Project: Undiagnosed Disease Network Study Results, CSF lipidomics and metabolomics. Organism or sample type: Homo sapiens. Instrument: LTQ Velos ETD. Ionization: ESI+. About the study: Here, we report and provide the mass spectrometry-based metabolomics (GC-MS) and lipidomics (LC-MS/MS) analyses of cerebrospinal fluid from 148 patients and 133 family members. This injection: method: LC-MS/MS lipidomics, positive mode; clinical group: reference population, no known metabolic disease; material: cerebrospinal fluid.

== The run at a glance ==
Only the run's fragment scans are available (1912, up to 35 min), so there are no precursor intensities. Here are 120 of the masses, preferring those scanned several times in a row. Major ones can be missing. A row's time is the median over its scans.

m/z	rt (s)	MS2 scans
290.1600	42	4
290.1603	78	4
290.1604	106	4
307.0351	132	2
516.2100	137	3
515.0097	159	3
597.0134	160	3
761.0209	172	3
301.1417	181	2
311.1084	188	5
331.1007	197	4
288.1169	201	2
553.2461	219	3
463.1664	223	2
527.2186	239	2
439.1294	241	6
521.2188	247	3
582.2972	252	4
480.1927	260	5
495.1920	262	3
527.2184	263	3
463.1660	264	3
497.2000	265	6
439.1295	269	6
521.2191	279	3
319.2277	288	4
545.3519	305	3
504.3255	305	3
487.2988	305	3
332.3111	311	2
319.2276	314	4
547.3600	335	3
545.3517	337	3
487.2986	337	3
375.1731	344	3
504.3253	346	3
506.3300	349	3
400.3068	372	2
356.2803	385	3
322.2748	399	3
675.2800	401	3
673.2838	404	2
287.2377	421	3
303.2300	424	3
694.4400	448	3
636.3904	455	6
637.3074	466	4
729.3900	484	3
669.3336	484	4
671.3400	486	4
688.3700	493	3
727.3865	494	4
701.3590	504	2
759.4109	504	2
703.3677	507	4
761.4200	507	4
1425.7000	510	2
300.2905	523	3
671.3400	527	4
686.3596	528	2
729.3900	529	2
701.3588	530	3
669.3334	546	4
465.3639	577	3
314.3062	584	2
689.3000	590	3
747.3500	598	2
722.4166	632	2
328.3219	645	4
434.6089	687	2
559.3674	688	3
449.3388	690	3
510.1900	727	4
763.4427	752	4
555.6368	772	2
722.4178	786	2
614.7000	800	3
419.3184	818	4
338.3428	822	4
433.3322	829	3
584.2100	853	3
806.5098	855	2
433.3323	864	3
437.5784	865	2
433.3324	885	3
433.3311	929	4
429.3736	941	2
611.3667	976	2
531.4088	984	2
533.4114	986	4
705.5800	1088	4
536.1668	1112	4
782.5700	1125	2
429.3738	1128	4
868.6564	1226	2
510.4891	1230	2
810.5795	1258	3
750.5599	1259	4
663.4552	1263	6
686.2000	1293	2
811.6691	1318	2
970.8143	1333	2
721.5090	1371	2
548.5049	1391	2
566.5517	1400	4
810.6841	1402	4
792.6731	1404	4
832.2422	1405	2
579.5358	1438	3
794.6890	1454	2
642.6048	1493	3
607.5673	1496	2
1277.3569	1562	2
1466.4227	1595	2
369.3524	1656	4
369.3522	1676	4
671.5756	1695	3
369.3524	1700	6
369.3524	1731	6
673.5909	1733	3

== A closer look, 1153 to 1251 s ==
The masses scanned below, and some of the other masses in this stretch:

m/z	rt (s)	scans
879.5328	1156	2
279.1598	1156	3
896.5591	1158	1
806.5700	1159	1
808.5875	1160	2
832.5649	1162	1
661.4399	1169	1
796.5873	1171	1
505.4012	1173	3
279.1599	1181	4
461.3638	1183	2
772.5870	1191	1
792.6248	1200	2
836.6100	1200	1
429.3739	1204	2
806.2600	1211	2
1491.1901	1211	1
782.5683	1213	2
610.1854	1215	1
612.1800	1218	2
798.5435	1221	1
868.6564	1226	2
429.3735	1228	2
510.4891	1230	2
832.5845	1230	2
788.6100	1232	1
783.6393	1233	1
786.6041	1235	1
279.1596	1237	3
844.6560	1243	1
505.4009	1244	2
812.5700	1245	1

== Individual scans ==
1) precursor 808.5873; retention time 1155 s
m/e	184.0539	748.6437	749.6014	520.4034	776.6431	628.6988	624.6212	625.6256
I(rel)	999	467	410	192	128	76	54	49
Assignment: Tentative composition C46H83NO8P+. This scan alone may not settle the call.

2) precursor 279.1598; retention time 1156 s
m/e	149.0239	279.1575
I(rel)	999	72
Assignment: C16H23O4+; most likely C16H22O4 as [M+H]+. No structure assigned.
Peak assignments: 279.1575 C16H23O4+ precursor; 149.0239 C8H5O3+

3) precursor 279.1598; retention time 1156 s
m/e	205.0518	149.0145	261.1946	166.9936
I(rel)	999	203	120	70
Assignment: Composition C16H23O4+; not identified further. This scan alone may not settle the call. Much of the strong signal is not assigned to this ion.

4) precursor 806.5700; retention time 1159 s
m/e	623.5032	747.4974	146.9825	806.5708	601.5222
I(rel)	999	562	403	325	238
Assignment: Probably PC 36:3, C44H82NO8P, as [M+Na]+.
Peak assignments: 806.5708 C44H82NNaO8P+ precursor; 747.4974 C41H73NaO8P+ (loss of C3H9N); 146.9825 C2H5NaO4P+

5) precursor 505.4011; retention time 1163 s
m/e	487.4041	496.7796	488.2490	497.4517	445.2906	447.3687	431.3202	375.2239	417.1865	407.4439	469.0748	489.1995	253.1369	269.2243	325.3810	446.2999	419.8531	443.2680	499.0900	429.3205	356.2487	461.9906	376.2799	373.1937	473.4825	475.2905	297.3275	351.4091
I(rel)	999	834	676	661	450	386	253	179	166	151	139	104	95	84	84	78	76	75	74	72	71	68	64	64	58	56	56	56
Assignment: Tentative composition C30H53N2O4+. This scan alone may not settle the call.

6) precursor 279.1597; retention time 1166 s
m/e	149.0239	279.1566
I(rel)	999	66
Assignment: Tentatively Dibutyl phthalate, CCCCOC(=O)c1ccccc1C(=O)OCCCC or a related isomer (C16H22O4, [M+H]+).
Peak assignments: 279.1566 C16H23O4+ precursor; 149.0239 C8H5O3+

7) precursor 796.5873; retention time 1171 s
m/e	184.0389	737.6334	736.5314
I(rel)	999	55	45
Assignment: C45H83NO8P+; most likely C45H82NO8P as [M+H]+. No structure assigned.
Peak assignments: 736.5314 C42H75NO7P+ (loss of C3H8O); 184.0389 C11H6NO2+

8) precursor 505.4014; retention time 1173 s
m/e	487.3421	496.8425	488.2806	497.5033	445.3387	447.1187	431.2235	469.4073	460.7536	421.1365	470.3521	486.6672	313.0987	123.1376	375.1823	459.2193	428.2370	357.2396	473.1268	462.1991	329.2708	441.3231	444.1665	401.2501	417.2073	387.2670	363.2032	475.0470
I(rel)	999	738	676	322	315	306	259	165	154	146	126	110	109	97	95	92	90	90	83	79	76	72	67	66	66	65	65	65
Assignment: Tentative composition C30H53N2O4+. This scan alone may not settle the call.

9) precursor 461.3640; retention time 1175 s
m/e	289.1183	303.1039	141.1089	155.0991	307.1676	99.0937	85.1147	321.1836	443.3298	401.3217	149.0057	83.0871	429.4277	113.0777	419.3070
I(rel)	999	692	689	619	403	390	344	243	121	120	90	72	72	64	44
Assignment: Tentative composition C29H49O4+. This scan alone may not settle the call. Much of the strong signal is not assigned to this ion.

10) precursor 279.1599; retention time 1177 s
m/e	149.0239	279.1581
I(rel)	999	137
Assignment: C16H23O4+; most likely C16H22O4 as [M+H]+. No structure assigned.
Peak assignments: 279.1581 C16H23O4+ precursor; 149.0239 C8H5O3+

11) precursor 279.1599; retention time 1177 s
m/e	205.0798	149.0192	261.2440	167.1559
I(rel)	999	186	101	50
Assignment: Tentative composition C16H23O4+. Much of the strong signal is not assigned to this ion.

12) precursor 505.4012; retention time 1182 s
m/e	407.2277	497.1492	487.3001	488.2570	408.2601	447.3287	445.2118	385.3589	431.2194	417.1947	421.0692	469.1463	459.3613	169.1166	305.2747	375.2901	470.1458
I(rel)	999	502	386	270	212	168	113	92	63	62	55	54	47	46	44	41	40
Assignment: Tentative composition C30H53N2O4+. This scan alone may not settle the call. Much of the strong signal is not assigned to this ion.

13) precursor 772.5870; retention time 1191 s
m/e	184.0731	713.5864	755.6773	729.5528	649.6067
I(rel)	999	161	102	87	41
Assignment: Composition C43H83NO8P+; not identified further.
Peak assignments: 713.5864 C42H82O6P+ (loss of CHNO2); 184.0731 C5H15NO4P+

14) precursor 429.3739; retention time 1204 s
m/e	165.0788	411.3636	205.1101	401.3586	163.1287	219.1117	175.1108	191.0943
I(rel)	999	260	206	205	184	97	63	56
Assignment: Tentative composition C29H49O2+. Much of the strong signal is not assigned to this ion.

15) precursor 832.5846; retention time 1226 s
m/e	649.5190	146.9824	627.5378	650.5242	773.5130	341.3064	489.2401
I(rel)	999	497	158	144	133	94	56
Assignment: A weak lead: PC 38:4, C46H84NO8P, [M+Na]+.
Peak assignments: 773.5130 C43H75NaO8P+ (loss of C3H9N); 627.5378 C41H71O4+; 489.2401 C25H39NaO6P+; 341.3064 C21H41O3+; 146.9824 C2H5NaO4P+

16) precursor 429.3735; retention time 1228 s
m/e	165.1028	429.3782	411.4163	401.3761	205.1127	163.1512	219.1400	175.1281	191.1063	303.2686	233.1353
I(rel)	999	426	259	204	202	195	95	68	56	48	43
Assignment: Composition C29H49O2+; not identified further. This scan alone may not settle the call. Much of the strong signal is not assigned to this ion.

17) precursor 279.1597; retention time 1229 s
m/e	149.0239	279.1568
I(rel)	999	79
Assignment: C16H23O4+; most likely C16H22O4 as [M+H]+. No structure assigned.
Peak assignments: 279.1568 C16H23O4+ precursor; 149.0239 C8H5O3+

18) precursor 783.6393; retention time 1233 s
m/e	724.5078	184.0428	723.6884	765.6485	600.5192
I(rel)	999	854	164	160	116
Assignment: Tentative composition C45H88N2O6P+. This scan alone may not settle the call. Much of the strong signal is not assigned to this ion.

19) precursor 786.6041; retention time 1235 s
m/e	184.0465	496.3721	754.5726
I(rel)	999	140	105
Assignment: Tentative composition C44H85NO8P+.

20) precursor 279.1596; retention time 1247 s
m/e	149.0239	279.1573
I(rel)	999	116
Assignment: C16H23O4+; most likely C16H22O4 as [M+H]+. No structure assigned.
Peak assignments: 279.1573 C16H23O4+ precursor; 149.0239 C8H5O3+

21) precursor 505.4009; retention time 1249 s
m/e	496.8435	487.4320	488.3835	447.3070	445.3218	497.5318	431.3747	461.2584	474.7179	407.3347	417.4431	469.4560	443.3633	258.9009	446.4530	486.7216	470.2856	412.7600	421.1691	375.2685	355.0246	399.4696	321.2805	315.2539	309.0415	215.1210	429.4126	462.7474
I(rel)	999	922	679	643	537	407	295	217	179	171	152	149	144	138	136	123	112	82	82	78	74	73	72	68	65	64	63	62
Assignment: Tentative composition C30H53N2O4+. This scan alone may not settle the call.

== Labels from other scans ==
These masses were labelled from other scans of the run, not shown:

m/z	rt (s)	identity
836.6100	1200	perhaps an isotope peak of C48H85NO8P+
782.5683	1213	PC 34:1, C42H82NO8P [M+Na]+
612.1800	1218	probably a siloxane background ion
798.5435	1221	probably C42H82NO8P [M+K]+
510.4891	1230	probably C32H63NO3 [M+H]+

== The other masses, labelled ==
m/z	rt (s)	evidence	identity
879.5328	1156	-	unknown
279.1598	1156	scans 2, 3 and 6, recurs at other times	tentatively Dibutyl phthalate or an isomer, C16H22O4 [M+H]+, usually a lab contaminant (perhaps background, or a peak's tail)
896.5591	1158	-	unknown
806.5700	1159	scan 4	likely PC 36:3, C44H82NO8P [M+Na]+
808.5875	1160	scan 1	tentatively C46H83NO8P+
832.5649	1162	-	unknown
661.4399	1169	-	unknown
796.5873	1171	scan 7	probably C45H82NO8P [M+H]+
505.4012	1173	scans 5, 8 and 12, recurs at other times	tentatively C30H53N2O4+ (perhaps background, or a peak's tail)
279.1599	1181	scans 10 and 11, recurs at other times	probably C16H22O4 [M+H]+ (perhaps background, or a peak's tail)
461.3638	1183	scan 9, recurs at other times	tentatively C29H49O4+ (the spectrum may be mixed) (perhaps background, or a peak's tail)
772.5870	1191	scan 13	C43H83NO8P+
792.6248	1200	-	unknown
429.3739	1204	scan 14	tentatively C29H49O2+ (the spectrum may be mixed)
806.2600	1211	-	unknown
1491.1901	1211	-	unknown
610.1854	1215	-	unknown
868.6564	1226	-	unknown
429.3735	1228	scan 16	probably C29H49O2+ (the spectrum may be mixed)
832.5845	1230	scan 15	tentatively PC 38:4, C46H84NO8P [M+Na]+
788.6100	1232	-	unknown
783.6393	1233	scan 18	tentatively C45H88N2O6P+ (the spectrum may be mixed)
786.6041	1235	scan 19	tentatively C44H85NO8P+
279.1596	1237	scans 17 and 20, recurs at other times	probably C16H22O4 [M+H]+ (perhaps background, or a peak's tail)
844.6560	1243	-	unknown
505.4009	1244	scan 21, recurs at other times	tentatively C30H53N2O4+ (perhaps background, or a peak's tail)
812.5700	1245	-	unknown